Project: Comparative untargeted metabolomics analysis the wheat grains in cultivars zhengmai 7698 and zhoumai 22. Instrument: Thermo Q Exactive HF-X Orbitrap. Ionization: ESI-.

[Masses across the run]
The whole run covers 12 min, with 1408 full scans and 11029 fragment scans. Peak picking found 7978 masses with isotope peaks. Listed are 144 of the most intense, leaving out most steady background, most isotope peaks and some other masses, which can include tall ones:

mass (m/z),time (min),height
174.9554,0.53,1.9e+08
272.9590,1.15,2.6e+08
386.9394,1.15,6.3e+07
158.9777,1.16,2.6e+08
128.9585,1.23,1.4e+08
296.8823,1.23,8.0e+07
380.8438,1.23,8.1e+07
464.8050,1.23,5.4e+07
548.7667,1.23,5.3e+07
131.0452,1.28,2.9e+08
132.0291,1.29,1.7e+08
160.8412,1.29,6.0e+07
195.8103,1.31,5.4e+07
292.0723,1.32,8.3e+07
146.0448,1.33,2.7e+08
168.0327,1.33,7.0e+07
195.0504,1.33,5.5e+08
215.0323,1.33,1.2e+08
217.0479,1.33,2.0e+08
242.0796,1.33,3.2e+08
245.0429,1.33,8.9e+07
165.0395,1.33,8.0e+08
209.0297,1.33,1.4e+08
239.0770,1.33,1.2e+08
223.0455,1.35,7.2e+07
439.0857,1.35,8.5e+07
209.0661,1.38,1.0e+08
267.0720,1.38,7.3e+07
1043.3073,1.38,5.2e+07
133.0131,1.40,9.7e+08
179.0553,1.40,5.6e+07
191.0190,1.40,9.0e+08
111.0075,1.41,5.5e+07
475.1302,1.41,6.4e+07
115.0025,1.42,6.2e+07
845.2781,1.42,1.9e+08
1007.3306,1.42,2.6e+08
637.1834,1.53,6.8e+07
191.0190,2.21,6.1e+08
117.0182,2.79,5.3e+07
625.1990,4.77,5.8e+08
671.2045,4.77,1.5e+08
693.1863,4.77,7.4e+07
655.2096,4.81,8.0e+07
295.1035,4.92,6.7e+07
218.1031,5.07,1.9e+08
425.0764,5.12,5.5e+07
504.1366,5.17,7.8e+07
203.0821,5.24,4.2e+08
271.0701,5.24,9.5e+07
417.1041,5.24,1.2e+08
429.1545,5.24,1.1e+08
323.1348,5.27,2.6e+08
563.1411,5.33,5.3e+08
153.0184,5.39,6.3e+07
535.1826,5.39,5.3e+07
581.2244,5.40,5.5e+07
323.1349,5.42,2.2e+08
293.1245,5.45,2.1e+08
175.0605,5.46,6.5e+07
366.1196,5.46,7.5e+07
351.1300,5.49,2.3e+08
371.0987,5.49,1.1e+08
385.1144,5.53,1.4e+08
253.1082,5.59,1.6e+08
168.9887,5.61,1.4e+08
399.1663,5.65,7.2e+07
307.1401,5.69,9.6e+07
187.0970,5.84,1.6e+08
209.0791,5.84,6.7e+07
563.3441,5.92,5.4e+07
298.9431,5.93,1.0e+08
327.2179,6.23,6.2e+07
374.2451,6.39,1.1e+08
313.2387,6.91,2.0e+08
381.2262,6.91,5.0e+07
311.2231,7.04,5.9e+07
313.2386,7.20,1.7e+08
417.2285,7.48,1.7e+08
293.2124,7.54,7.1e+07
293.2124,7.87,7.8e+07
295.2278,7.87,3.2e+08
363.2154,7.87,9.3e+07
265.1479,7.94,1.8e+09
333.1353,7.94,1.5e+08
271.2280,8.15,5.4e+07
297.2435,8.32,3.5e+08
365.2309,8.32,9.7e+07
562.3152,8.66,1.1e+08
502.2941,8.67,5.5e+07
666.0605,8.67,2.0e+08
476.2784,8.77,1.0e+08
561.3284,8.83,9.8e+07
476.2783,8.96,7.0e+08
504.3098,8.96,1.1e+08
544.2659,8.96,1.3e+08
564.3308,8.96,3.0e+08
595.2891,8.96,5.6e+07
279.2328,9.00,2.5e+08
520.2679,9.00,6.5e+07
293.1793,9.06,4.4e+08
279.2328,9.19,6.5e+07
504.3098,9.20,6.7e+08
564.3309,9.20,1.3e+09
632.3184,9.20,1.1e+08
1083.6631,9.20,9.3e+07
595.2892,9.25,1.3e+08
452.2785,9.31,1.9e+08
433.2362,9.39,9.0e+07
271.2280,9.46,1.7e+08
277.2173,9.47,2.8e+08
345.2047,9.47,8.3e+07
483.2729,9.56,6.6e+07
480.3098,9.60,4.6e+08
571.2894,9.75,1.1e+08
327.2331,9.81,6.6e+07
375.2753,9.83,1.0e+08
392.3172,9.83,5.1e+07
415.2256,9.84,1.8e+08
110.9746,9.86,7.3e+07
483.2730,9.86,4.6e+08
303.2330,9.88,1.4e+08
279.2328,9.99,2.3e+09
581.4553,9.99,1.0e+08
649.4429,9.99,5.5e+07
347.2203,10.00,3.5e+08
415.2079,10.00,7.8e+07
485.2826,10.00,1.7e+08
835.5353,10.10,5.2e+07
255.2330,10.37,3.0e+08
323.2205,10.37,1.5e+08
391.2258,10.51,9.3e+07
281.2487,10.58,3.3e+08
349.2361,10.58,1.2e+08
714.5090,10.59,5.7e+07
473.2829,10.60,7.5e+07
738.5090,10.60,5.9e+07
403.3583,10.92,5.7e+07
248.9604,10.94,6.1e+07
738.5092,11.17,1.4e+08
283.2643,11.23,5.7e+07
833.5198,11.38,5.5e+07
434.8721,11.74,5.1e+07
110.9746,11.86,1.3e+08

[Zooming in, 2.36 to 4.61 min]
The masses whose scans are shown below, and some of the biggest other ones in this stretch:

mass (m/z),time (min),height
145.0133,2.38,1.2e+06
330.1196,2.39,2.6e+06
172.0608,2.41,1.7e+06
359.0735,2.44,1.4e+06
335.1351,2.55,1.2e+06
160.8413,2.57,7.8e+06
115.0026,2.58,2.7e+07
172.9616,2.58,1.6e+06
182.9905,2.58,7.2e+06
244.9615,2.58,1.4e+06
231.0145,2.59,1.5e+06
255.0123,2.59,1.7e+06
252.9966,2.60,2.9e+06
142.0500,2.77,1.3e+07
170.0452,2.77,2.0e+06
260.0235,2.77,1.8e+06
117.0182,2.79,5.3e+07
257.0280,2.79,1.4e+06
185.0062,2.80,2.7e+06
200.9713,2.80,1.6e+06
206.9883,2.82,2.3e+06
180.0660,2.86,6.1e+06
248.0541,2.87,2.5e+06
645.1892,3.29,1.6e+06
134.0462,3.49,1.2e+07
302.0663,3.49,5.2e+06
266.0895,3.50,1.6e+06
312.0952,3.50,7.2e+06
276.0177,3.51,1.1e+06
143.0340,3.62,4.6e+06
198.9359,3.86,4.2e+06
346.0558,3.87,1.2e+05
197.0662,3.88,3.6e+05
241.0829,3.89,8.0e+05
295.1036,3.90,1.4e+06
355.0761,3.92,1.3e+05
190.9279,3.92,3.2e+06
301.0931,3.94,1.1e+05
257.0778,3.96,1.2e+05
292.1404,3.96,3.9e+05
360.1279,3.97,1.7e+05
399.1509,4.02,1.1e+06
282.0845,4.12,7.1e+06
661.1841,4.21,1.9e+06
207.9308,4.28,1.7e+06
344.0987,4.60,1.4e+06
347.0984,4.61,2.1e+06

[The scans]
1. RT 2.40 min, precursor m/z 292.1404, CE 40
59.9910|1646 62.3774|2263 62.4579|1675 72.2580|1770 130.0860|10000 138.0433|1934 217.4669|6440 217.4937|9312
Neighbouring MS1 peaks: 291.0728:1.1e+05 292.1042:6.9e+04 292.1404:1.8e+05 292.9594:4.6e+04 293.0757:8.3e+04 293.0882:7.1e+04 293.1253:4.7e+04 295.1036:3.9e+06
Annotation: C12H22NO7-; most likely C12H23NO7 as [M-H]-. No structure assigned. Some main peaks are unassigned, so the spectrum may be mixed.

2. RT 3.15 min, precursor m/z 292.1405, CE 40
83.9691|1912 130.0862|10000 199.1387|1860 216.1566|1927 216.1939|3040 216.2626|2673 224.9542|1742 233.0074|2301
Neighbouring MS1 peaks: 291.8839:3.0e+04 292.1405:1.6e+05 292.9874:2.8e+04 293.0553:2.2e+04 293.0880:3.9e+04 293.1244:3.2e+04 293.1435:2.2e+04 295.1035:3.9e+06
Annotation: Best ion formula, uncertain: C12H22NO7-. Some main peaks are unassigned, so the spectrum may be mixed.

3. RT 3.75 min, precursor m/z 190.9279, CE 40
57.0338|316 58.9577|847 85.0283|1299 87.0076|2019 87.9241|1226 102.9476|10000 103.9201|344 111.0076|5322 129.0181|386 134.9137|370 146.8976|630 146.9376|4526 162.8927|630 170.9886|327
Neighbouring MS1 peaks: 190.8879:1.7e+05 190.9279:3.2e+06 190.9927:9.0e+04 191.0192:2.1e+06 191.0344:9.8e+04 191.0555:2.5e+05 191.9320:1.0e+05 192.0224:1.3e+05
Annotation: Reads as inorganic or metal-containing ion. Estimated probability 0.80.

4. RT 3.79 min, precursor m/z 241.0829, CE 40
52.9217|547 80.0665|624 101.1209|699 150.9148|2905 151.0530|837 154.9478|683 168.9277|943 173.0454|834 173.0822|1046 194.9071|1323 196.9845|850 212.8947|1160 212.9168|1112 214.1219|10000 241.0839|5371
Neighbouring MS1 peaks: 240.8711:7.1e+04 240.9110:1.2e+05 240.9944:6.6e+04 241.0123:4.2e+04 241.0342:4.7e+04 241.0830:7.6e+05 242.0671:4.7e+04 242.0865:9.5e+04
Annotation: Reads as inorganic or metal-containing ion. This scan alone may not settle the call. Estimated probability 0.78.

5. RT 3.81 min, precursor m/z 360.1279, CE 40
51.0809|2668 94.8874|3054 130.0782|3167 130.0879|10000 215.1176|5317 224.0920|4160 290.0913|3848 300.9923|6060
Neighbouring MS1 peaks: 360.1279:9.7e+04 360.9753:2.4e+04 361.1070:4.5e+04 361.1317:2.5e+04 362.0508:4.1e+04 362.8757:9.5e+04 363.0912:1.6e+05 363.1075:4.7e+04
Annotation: This mass peaks at the same time as that of scan 1, and together they fit one molecule, C12H23NO7, as [M-H]- there and [M-H+HCOONa]- here. The ion is then C13H23NNaO9-.

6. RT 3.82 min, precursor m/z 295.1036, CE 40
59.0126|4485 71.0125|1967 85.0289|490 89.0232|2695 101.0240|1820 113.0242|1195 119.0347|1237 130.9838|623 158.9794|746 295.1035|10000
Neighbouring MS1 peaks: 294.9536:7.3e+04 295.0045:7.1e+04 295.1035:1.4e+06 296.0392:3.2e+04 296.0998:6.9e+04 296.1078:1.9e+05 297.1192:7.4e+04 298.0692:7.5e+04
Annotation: Unknown.

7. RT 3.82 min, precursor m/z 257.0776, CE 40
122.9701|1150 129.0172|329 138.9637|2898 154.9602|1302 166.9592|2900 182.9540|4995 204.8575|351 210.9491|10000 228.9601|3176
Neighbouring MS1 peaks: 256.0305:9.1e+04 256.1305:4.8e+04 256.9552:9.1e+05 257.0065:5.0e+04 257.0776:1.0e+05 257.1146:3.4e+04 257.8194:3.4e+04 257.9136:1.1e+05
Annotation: Reads as inorganic or metal-containing ion. Estimated probability 0.80. The spectrum may be mixed.

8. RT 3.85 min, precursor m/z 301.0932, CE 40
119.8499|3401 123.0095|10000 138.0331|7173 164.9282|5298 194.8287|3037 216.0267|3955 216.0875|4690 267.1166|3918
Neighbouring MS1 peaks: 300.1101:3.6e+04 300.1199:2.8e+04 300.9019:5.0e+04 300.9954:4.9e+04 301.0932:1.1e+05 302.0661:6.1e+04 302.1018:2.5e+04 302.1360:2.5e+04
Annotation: Best ion formula, uncertain: C13H17O8-. The spectrum may be mixed.

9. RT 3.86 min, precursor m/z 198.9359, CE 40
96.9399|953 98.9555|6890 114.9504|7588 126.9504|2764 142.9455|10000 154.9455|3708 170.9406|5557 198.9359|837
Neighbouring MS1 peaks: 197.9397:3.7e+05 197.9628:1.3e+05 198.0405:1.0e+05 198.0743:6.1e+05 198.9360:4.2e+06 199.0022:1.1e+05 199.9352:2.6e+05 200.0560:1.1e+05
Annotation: Reads as inorganic or metal-containing ion. Estimated probability 0.80.

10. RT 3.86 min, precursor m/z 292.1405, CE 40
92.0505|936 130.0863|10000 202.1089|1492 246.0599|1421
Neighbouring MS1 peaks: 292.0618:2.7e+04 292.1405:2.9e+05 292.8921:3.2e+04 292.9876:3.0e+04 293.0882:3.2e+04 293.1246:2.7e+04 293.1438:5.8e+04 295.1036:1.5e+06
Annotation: C12H22NO7-; most likely C12H23NO7 as [M-H]-. No structure assigned. Estimated probability 0.80.
Peak assignments: m/z 92.0505 C6H6N- | m/z 130.0863 C6H12NO2-
Candidates for C12H23NO7 [M-H]-, with the chance of each: Fructosyl isoleucine, CCC(C)C(NC1(CO)OC(CO)C(O)C1O)C(=O)O, p=0.15 | CC(C)CC(N)C(=O)OC1C(O)C(O)OC(CO)C1O, p=0.07 | Fructosyl leucine, CC(C)CC(NC1(CO)OC(CO)C(O)C1O)C(=O)O, p=0.06 | none of these, p=0.72

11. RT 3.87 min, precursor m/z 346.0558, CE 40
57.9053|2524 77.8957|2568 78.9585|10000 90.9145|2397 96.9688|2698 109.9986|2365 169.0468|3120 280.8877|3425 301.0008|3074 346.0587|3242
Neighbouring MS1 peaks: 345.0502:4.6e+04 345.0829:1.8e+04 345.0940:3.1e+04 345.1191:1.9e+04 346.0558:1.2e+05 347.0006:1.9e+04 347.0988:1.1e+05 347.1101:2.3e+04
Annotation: C10H13N5O7P-; most likely C10H14N5O7P as [M-H]-. No structure assigned.

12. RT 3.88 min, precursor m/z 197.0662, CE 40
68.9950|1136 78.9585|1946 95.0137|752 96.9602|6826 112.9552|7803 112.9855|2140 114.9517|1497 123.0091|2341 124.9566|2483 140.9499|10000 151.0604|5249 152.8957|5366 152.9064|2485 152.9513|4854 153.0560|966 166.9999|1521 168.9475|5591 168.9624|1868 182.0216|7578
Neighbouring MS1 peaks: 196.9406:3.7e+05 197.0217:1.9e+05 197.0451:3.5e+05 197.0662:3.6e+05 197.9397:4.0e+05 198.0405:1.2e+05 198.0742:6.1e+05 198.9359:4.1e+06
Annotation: Losses from the precursor: CH2O2 to 151.0604. The spectrum may be mixed.

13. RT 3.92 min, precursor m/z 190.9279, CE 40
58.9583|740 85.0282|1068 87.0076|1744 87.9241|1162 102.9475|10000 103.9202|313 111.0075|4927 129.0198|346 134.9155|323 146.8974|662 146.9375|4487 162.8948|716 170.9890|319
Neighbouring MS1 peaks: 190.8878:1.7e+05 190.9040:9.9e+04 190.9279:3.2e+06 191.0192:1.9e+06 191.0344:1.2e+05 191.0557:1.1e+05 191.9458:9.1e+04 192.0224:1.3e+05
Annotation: Reads as inorganic or metal-containing ion. Estimated probability 0.80.

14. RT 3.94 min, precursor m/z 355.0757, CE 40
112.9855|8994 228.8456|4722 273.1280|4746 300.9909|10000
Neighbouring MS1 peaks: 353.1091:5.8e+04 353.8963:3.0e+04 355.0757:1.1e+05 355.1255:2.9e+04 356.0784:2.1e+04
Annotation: Best ion formula, uncertain: C12H16N2NaO9-. This ion alone may not settle the call. Some main peaks are unassigned, so the spectrum may be mixed.

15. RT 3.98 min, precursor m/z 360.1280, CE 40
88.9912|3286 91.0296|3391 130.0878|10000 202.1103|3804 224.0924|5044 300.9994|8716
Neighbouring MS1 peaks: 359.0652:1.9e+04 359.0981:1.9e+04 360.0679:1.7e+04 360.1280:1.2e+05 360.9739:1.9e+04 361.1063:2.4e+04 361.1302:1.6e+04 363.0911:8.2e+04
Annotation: This mass peaks at the same time as that of scan 1, and the two masses fit one molecule, C12H23NO7, as [M-H]- there and [M-H+HCOONa]- here. That would make the ion C13H23NNaO9-.

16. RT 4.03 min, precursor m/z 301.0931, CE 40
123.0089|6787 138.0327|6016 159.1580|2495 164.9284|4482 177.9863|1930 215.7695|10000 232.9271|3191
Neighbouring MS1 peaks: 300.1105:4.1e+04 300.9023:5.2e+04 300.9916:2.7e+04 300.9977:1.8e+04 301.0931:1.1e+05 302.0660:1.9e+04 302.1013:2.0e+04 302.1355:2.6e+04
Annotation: Best ion formula, uncertain: C13H17O8-. This scan alone may not settle the call. Some main peaks are unassigned, so the spectrum may be mixed.

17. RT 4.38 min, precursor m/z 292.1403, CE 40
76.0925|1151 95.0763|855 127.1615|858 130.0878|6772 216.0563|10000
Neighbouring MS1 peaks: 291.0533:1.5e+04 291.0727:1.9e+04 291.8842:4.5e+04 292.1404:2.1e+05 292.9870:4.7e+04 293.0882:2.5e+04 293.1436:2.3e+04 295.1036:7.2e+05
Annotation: Best ion formula, uncertain: C12H22NO7-. Some main peaks are unassigned, so the spectrum may be mixed.

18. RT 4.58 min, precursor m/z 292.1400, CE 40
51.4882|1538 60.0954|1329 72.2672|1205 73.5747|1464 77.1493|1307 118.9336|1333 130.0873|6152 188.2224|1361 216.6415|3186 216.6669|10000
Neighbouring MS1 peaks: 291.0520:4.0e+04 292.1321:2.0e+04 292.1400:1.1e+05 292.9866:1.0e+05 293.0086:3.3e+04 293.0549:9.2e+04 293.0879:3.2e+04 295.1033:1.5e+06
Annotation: Composition C12H22NO7-; not identified further. This scan alone may not settle the call. Some main peaks are unassigned, so the spectrum may be mixed.

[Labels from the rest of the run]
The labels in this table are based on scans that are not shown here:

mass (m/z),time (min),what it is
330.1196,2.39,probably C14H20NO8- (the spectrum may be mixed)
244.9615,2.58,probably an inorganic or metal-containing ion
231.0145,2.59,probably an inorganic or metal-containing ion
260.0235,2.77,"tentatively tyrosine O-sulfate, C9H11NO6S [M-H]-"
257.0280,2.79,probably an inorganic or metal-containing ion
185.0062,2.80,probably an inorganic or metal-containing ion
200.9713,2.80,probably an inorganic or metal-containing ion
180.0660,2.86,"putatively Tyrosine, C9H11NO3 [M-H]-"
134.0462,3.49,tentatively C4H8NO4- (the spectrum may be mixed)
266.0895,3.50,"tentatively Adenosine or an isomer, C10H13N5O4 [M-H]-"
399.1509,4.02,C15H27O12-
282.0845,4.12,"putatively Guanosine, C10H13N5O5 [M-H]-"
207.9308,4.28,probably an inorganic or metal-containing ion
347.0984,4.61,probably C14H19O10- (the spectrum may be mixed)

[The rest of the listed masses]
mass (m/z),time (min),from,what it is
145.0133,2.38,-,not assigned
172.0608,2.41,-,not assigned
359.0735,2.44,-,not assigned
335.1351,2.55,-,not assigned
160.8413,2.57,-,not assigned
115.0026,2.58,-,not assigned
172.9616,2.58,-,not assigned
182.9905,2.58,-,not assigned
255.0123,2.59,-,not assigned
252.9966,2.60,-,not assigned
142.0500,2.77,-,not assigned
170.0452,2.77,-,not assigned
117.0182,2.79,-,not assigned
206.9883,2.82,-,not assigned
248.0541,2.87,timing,probably [M-H+HCOONa]- of the molecule that gives 180.0660 (putatively Tyrosine)
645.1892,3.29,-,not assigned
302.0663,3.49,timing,probably [M+Cl]- of the molecule that gives 266.0895 (tentatively Adenosine or an isomer)
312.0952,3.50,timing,probably [M+HCOO]- of the molecule that gives 266.0895 (tentatively Adenosine or an isomer)
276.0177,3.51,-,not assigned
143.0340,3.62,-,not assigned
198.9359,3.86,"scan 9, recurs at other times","probably an inorganic or metal-containing ion (perhaps background, or a peak's tail)"
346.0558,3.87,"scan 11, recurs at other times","probably C10H14N5O7P [M-H]- (perhaps background, or a peak's tail)"
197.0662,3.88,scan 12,not assigned
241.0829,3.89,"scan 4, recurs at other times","probably an inorganic or metal-containing ion (perhaps background, or a peak's tail)"
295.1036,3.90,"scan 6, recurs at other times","not assigned (perhaps background, or a peak's tail)"
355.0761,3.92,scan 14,tentatively C12H16N2NaO9- (the spectrum may be mixed)
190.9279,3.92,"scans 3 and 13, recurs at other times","probably an inorganic or metal-containing ion (perhaps background, or a peak's tail)"
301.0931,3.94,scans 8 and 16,tentatively C13H17O8- (the spectrum may be mixed)
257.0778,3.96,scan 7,probably an inorganic or metal-containing ion
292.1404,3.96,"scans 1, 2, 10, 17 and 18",probably C12H23NO7 [M-H]- (the spectrum may be mixed)
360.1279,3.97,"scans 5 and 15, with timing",probably [M-H+HCOONa]- of the molecule that gives 292.1404 (C12H23NO7)
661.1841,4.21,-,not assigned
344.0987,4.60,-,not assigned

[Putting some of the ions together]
- At 2.86 min, 2 masses probably come from one molecule, putatively Tyrosine (C9H11NO3): 180.0660 [M-H]- and 248.0541 [M-H+HCOONa]-.
- At 3.50 min, 3 masses probably come from one molecule, tentatively Adenosine or an isomer (C10H13N5O4): 266.0895 [M-H]-, 312.0952 [M+HCOO]- and 302.0663 [M+Cl]-.
- At 3.96 min, 2 masses probably come from one molecule, C12H23NO7: 292.1404 [M-H]- and 360.1279 [M-H+HCOONa]-.